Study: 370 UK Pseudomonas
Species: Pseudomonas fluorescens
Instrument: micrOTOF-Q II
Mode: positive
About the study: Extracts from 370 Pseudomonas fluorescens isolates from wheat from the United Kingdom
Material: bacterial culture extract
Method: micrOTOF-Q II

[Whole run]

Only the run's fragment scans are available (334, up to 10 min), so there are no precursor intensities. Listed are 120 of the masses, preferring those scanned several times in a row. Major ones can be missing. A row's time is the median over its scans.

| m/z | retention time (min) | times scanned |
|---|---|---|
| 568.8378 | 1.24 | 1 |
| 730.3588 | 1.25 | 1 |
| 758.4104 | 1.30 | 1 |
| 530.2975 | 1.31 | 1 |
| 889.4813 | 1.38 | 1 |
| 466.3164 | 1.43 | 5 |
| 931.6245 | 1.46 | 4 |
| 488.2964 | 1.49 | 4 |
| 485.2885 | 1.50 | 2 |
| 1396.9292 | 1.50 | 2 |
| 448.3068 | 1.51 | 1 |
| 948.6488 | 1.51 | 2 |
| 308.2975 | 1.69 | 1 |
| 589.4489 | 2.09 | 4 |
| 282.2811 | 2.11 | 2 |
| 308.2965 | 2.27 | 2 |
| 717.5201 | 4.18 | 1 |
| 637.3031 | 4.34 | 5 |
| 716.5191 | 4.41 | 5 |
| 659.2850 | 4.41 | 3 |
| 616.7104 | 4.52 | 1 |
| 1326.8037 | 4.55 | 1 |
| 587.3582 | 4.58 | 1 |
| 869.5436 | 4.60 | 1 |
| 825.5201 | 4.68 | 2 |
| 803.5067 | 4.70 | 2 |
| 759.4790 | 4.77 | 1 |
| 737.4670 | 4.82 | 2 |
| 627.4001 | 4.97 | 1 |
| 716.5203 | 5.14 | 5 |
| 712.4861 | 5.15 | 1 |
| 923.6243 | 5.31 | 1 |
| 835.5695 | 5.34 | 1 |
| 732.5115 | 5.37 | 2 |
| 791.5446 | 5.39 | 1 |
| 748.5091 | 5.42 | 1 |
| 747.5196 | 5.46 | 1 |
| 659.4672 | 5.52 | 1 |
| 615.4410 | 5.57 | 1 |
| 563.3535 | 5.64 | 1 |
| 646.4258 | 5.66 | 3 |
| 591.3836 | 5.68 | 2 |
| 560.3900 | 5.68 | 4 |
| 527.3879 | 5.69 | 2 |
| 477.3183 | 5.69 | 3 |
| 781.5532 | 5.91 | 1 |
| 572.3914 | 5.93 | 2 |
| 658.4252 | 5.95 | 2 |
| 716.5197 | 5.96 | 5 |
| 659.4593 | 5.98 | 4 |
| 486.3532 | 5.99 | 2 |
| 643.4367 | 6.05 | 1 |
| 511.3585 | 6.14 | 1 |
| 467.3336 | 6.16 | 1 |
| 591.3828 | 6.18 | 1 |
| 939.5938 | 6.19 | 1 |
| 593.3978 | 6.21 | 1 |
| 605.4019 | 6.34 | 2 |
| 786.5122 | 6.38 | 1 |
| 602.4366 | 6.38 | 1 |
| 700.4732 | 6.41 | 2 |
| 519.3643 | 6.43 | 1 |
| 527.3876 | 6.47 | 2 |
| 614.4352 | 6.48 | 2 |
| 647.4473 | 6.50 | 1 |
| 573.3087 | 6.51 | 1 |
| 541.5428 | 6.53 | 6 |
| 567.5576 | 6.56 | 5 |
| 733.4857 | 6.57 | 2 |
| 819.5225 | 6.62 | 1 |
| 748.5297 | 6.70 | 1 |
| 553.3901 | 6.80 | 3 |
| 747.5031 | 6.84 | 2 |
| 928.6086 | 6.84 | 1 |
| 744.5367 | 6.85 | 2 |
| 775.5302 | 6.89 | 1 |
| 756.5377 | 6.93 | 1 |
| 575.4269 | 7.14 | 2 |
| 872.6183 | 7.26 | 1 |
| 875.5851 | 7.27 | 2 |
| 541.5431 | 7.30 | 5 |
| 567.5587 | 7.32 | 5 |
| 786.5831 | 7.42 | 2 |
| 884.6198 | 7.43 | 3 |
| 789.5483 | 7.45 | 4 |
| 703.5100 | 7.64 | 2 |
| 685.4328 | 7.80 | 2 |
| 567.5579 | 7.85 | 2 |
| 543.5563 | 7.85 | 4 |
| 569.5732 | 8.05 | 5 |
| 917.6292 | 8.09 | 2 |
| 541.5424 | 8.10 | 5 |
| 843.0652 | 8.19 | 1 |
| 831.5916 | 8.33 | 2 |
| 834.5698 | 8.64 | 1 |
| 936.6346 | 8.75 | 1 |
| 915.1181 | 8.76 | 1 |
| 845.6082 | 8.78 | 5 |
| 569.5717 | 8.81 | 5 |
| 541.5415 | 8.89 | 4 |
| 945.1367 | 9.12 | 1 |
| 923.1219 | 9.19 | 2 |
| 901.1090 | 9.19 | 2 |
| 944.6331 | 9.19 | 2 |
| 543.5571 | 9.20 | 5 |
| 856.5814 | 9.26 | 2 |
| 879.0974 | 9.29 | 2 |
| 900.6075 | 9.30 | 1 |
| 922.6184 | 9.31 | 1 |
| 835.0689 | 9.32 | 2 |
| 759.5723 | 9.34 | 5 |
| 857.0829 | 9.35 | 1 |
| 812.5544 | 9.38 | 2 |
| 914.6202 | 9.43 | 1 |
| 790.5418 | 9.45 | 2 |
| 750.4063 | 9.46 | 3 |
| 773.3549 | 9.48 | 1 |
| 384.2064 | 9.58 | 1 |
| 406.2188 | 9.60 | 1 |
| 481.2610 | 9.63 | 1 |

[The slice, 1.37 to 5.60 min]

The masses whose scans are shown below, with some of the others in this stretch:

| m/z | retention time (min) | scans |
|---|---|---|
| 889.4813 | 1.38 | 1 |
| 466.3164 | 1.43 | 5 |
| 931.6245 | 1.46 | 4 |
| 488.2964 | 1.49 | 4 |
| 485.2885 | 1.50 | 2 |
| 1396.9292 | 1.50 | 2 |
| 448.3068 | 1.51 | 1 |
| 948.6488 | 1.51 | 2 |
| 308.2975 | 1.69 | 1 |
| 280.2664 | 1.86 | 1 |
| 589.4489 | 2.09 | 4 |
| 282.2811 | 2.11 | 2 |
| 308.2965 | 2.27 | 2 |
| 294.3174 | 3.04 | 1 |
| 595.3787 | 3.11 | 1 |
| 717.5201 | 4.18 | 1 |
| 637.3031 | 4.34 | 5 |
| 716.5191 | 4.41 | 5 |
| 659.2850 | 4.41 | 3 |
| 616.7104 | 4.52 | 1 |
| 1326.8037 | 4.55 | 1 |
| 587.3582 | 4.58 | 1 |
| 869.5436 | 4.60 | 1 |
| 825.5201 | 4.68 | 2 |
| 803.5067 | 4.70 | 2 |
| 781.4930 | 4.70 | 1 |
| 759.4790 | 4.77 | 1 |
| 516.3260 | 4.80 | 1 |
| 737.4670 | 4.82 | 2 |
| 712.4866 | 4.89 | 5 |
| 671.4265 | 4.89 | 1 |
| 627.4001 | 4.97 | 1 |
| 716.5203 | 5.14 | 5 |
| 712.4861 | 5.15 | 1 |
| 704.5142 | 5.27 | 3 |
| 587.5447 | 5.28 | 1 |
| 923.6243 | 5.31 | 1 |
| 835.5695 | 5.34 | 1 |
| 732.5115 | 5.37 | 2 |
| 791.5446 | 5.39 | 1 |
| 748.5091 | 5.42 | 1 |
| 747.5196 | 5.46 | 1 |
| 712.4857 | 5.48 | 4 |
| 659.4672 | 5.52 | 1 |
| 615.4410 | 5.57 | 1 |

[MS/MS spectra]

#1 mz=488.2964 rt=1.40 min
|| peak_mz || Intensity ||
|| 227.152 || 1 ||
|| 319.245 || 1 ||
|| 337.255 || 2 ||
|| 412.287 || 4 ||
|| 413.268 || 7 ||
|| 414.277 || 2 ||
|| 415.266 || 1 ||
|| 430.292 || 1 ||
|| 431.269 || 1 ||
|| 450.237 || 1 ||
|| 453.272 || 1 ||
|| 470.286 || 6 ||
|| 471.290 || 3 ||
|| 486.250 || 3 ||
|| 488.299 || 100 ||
Losses from the precursor: H2O to 470.286. Fragment formulas: 470.286 C26H41NNaO5+, 412.287 C26H38NO3+. Tentatively glycocholic acid, CC(CCC(=O)NCC(=O)O)C1CCC2C3C(O)CC4CC(O)CCC4(C)C3CC(O)C12C (C26H43NO6, [M+Na]+). Confidence 0.57. Class: Steroids and steroid derivatives.
Structure candidates for C26H43NO6 [M+Na]+, most likely first:
- glycocholic acid, CC(CCC(=O)NCC(=O)O)C1CCC2C3C(O)CC4CC(O)CCC4(C)C3CC(O)C12C: 0.57
- CC(CCC(=O)NCC(=O)O)C1CCC2C3CC(O)C4CC(O)CCC4(C)C3CC(O)C12C: 0.04
- something else: 0.39

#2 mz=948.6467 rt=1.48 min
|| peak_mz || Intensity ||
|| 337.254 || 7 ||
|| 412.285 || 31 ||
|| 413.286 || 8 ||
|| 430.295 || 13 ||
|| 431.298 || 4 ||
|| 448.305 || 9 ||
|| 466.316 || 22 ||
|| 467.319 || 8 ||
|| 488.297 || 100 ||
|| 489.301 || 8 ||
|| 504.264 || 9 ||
Comes out with scan 1, and the two masses fit one molecule, C26H43NO6, as [M+Na]+ there and [2M+NH4]+ here. Tentatively glycocholic acid, CC(CCC(=O)NCC(=O)O)C1CCC2C3C(O)CC4CC(O)CCC4(C)C3CC(O)C12C (C26H43NO6, [2M+NH4]+). Confidence 0.51. Class: Steroids and steroid derivatives. Another ion of the same compound would help confirm this.

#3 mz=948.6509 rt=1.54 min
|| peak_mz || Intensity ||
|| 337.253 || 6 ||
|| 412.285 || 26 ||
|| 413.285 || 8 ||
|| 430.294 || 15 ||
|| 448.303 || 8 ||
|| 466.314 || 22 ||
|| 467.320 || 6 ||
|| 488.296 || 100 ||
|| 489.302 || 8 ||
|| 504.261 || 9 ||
Elutes with scan 1, and the two masses fit one molecule, C26H43NO6, as [M+Na]+ there and [2M+NH4]+ here. Tentatively glycocholic acid, CC(CCC(=O)NCC(=O)O)C1CCC2C3C(O)CC4CC(O)CCC4(C)C3CC(O)C12C (C26H43NO6, [2M+NH4]+). Confidence 0.54. Class: Steroids and steroid derivatives. Another ion of the same compound would help confirm this.

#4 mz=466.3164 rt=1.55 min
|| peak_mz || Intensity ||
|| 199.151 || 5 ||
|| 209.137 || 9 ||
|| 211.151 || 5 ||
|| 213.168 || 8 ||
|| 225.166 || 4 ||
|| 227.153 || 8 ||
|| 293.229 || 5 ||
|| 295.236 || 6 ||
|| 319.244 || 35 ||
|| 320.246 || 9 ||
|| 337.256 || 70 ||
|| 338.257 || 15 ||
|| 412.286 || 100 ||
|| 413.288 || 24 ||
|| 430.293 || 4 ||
Appears at about the same time as scan 1, and the two masses fit one molecule, C26H43NO6, as [M+Na]+ there and [M+H]+ here. Assigned ions: 430.293 C26H40NO4+, 412.286 C26H38NO3+, 319.244 C24H31+, 209.137 C9H21O5+. Tentative: glycocholic acid (C26H43NO6, [M+H]+), CC(CCC(=O)NCC(=O)O)C1CCC2C3C(O)CC4CC(O)CCC4(C)C3CC(O)C12C, or a close isomer. Class: Lipids and lipid-like molecules > Steroids and steroid derivatives.

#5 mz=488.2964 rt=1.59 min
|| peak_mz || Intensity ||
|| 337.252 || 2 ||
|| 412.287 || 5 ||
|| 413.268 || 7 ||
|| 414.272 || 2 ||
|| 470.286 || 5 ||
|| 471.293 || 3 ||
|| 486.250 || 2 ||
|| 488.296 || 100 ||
Losses from the precursor: H2O to 470.286. Assigned ions: 470.286 C26H41NNaO5+, 412.287 C26H38NO3+. Tentatively glycocholic acid, CC(CCC(=O)NCC(=O)O)C1CCC2C3C(O)CC4CC(O)CCC4(C)C3CC(O)C12C (C26H43NO6, [M+Na]+). Confidence 0.58.
Structure candidates for C26H43NO6 [M+Na]+, most likely first:
- glycocholic acid, CC(CCC(=O)NCC(=O)O)C1CCC2C3C(O)CC4CC(O)CCC4(C)C3CC(O)C12C: 0.58
- CC(CCC(=O)NCC(=O)O)C1CCC2C3CC(O)C4CC(O)CCC4(C)C3CC(O)C12C: 0.04
- something else: 0.38

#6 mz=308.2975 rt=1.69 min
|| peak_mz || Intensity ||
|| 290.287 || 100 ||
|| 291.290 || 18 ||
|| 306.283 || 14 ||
Losses from the precursor: H2O to 290.287. Best ion formula, uncertain: C20H38NO+. Confidence 0.54.

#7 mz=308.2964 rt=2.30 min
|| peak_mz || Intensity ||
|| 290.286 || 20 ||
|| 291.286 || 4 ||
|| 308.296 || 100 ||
Losses from the precursor: H2O to 290.286. Best ion formula, uncertain: C20H38NO+. Confidence 0.54.

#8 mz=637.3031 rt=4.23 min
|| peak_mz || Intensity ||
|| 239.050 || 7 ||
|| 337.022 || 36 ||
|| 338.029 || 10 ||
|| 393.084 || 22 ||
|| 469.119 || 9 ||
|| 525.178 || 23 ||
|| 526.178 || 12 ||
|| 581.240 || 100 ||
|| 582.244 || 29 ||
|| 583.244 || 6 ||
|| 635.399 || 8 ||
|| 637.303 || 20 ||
Losses from the precursor: C4H8 to 581.240. Fragment formulas: 581.240 C29H43O8P2+, 525.178 C25H35O8P2+, 393.084 C15H23O8P2+. Best ion formula, uncertain: C33H51O8P2+. Confidence 0.58.
Structure candidates for C33H50O8P2 [M+H]+, most likely first:
- CC(C)(C)c1ccc(OP2(=O)OCC3(CO2)COP(=O)(Oc2ccc(C(C)(C)C)cc2C(C)(C)C)OC3)c(C(C)(C)C)c1: 0.47
- something else: 0.53

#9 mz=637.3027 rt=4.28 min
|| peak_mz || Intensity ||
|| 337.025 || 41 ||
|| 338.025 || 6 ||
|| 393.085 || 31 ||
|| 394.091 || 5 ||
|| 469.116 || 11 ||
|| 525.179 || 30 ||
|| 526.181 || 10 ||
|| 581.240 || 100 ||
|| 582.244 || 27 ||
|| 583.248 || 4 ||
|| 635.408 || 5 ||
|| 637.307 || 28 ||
Losses from the precursor: C4H8 to 581.240. Assigned ions: 581.240 C29H43O8P2+, 393.085 C15H23O8P2+. Best ion formula, uncertain: C33H51O8P2+. Confidence 0.58.
Structure candidates for C33H50O8P2 [M+H]+, most likely first:
- CC(C)(C)c1ccc(OP2(=O)OCC3(CO2)COP(=O)(Oc2ccc(C(C)(C)C)cc2C(C)(C)C)OC3)c(C(C)(C)C)c1: 0.47
- something else: 0.53

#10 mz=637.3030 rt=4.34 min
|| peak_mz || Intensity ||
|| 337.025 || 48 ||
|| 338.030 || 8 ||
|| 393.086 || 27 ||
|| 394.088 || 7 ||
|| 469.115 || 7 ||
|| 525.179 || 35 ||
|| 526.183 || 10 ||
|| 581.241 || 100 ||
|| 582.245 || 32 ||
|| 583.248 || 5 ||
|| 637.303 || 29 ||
Losses from the precursor: C4H8 to 581.241. Assigned product ions: 581.241 C29H43O8P2+, 525.179 C25H35O8P2+, 469.115 C21H27O8P2+, 393.086 C15H23O8P2+. Best ion formula, uncertain: C33H51O8P2+. Confidence 0.58.
Structure candidates for C33H50O8P2 [M+H]+, most likely first:
- CC(C)(C)c1ccc(OP2(=O)OCC3(CO2)COP(=O)(Oc2ccc(C(C)(C)C)cc2C(C)(C)C)OC3)c(C(C)(C)C)c1: 0.47
- something else: 0.53

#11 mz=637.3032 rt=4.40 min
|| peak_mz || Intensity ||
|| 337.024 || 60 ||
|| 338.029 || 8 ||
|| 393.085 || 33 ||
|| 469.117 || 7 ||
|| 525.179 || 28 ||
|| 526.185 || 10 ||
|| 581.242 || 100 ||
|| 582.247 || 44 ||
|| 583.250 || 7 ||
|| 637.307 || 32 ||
Losses from the precursor: C4H8 to 581.242. Assigned ions: 581.242 C29H43O8P2+, 525.179 C25H35O8P2+, 469.117 C21H27O8P2+, 393.085 C15H23O8P2+. Best ion formula, uncertain: C33H51O8P2+. Confidence 0.58.
Structure candidates for C33H50O8P2 [M+H]+, most likely first:
- CC(C)(C)c1ccc(OP2(=O)OCC3(CO2)COP(=O)(Oc2ccc(C(C)(C)C)cc2C(C)(C)C)OC3)c(C(C)(C)C)c1: 0.47
- something else: 0.53

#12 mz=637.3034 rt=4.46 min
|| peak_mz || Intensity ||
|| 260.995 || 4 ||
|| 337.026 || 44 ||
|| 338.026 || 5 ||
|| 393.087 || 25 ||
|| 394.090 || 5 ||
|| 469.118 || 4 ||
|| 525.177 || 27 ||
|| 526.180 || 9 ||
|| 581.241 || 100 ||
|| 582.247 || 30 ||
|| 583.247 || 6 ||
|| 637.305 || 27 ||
Losses from the precursor: C4H8 to 581.241. Peaks explained: 581.241 C29H43O8P2+, 525.177 C25H35O8P2+, 469.118 C21H27O8P2+, 393.087 C15H23O8P2+. Best ion formula, uncertain: C33H51O8P2+. Confidence 0.58.
Structure candidates for C33H50O8P2 [M+H]+, most likely first:
- CC(C)(C)c1ccc(OP2(=O)OCC3(CO2)COP(=O)(Oc2ccc(C(C)(C)C)cc2C(C)(C)C)OC3)c(C(C)(C)C)c1: 0.47
- something else: 0.53

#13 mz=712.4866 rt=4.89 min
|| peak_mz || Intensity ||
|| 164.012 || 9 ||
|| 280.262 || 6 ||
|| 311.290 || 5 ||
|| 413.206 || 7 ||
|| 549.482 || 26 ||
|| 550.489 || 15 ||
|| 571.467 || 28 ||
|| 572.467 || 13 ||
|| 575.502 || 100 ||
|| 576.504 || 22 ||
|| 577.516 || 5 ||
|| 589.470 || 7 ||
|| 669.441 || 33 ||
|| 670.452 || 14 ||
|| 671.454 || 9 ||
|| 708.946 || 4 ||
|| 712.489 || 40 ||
Losses from the precursor: C2H8NO4P to 571.467. Assigned product ions: 669.441 C35H67NaO8P+, 577.516 C35H70NaO4+, 575.502 C35H68NaO4+, 413.206 C19H35NaO6P+. Ion C37H72NNaO8P+, likely [M+Na]+ of C37H72NO8P; structure open. Confidence 0.89. Class: Glycerophospholipids.

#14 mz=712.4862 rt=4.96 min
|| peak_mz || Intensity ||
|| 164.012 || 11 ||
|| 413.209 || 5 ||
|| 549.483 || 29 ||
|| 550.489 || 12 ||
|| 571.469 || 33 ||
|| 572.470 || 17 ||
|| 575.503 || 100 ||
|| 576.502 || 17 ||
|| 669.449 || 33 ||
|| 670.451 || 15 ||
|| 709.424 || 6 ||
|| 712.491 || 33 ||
Losses from the precursor: C2H8NO4P to 571.469. Ion C37H72NNaO8P+, likely [M+Na]+ of C37H72NO8P; structure open. Confidence 0.89. Class: Glycerophospholipids.

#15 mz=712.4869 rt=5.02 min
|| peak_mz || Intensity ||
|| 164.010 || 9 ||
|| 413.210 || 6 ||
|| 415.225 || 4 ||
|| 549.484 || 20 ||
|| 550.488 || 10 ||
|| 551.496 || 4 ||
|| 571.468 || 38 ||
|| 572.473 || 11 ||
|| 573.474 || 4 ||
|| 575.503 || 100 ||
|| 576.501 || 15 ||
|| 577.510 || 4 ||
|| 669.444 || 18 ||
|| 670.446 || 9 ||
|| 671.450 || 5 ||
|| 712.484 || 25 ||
Losses from the precursor: C2H8NO4P to 571.468. Assigned product ions: 669.444 C35H67NaO8P+, 575.503 C35H68NaO4+, 571.468 C35H64NaO4+. Ion C37H72NNaO8P+, likely [M+Na]+ of C37H72NO8P; structure open. Confidence 0.89. Class: Glycerophospholipids.

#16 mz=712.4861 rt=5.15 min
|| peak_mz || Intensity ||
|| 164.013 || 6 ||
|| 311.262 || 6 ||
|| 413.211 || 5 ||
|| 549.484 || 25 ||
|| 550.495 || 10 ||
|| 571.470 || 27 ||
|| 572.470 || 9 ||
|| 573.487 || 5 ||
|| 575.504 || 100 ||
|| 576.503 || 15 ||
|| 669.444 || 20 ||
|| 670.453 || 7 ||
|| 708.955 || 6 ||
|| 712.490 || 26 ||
Losses from the precursor: C2H8NO4P to 571.470. Assigned ions: 669.444 C35H67NaO8P+, 575.504 C35H68NaO4+, 571.470 C35H64NaO4+. Ion C37H72NNaO8P+, likely [M+Na]+ of C37H72NO8P; structure open. Confidence 0.89.

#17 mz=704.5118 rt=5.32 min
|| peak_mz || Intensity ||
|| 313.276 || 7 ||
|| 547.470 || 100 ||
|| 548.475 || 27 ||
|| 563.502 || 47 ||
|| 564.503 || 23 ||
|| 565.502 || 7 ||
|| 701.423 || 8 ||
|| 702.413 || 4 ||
Candidate ion formulas, none certain: C41H70NO8+, score 0.19.

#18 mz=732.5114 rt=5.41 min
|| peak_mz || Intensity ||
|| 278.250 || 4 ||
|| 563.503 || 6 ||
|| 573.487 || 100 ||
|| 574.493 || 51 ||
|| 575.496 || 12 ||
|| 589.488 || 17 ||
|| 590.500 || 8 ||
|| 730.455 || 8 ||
Candidate ion formulas, none certain: C42H70NO9+, score 0.09.

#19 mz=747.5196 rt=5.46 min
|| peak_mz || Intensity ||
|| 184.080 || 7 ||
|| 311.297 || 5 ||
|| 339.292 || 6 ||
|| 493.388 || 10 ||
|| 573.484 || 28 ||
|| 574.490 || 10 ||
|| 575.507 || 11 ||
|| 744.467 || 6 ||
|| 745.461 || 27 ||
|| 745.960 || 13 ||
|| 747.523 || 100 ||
Fragment formulas: 575.507 C37H67O4+, 493.388 C30H53O5+. Ion C40H76O10P+, likely [M+H]+ of C40H75O10P; structure open. Confidence 0.74.

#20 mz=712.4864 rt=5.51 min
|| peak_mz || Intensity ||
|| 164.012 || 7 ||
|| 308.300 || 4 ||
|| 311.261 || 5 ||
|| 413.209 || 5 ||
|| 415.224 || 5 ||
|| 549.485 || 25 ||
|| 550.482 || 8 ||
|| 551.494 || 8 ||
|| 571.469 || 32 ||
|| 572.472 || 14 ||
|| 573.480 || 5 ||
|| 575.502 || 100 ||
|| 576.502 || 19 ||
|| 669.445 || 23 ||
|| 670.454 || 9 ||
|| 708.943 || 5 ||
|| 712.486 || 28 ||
Losses from the precursor: C2H8NO4P to 571.469. Fragment formulas: 669.445 C35H67NaO8P+, 575.502 C35H68NaO4+, 571.469 C35H64NaO4+. Ion C37H72NNaO8P+, likely [M+Na]+ of C37H72NO8P; structure open. Confidence 0.89. Class: Glycerophospholipids.

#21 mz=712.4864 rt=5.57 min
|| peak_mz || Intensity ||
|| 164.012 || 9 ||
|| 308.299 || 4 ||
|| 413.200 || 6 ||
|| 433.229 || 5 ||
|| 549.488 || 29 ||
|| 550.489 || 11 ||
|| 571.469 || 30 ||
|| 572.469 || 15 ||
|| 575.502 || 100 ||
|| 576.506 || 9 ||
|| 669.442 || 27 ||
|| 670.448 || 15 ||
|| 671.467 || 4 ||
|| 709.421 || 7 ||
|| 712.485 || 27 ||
Losses from the precursor: C2H8NO4P to 571.469. Assigned product ions: 669.442 C35H67NaO8P+, 575.502 C35H68NaO4+, 571.469 C35H64NaO4+. Ion C37H72NNaO8P+, likely [M+Na]+ of C37H72NO8P; structure open. Confidence 0.89. Class: Glycerophospholipids.

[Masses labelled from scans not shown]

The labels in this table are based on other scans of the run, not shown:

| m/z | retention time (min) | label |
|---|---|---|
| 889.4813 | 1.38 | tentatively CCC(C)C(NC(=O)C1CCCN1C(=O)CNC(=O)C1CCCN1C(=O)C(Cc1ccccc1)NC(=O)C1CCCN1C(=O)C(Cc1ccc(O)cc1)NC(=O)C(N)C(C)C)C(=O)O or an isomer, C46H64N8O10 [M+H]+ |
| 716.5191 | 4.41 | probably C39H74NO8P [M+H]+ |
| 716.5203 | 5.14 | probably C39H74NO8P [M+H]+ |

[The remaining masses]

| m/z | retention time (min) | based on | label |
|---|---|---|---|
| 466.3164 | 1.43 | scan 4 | tentatively glycocholic acid or an isomer, C26H43NO6 [M+H]+ |
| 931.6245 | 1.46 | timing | probably [2M+H]+ of the molecule that gives 466.3164 (tentatively glycocholic acid or an isomer) |
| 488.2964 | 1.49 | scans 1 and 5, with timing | probably [M+Na]+ of the molecule that gives 466.3164 (tentatively glycocholic acid or an isomer) |
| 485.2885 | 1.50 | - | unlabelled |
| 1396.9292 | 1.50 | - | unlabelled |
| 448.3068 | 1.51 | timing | probably [M+H-H2O]+ of the molecule that gives 466.3164 (tentatively glycocholic acid or an isomer) |
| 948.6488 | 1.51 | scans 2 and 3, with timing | probably [2M+NH4]+ of the molecule that gives 466.3164 (tentatively glycocholic acid or an isomer) |
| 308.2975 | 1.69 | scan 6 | tentatively C20H38NO+ |
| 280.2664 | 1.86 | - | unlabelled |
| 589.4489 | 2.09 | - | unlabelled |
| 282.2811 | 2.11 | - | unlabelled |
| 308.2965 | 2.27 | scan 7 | tentatively C20H38NO+ |
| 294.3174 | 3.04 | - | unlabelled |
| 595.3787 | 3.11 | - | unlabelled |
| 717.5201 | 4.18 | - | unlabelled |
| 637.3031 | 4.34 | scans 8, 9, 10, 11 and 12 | tentatively C33H51O8P2+ |
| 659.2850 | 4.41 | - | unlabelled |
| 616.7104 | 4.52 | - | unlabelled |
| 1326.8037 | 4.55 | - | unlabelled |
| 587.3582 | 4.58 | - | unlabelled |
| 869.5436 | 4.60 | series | likely an ethoxylated polymer, in a series with steps of C2H4O |
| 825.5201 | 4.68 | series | likely an ethoxylated polymer, in a series with steps of C2H4O |
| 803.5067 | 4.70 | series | likely an ethoxylated polymer, in a series with steps of C2H4O |
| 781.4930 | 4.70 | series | likely an ethoxylated polymer, in a series with steps of C2H4O |
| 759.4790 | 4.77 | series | likely an ethoxylated polymer, in a series with steps of C2H4O |
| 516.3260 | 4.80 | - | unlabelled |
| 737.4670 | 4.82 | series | likely an ethoxylated polymer, in a series with steps of C2H4O |
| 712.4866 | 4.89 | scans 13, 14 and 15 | probably C37H72NO8P [M+Na]+ |
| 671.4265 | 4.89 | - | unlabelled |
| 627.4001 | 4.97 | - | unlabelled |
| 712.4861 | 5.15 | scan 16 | probably C37H72NO8P [M+Na]+ |
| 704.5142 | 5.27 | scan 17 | unlabelled |
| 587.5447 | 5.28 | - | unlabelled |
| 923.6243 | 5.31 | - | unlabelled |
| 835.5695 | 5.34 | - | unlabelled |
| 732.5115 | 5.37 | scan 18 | unlabelled |
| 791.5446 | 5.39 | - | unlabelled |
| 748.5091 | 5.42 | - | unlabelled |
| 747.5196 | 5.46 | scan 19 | probably C40H75O10P [M+H]+ |
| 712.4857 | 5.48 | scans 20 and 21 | probably C37H72NO8P [M+Na]+ |
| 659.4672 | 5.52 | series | likely an ethoxylated polymer, in a series with steps of C2H4O |
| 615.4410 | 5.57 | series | likely an ethoxylated polymer, in a series with steps of C2H4O |

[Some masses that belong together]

- At 1.43 min, 5 masses probably come from one molecule, tentatively glycocholic acid or an isomer (C26H43NO6): 466.3164 [M+H]+, 488.2964 [M+Na]+, 448.3068 [M+H-H2O]+, 931.6245 [2M+H]+ and 948.6488 [2M+NH4]+.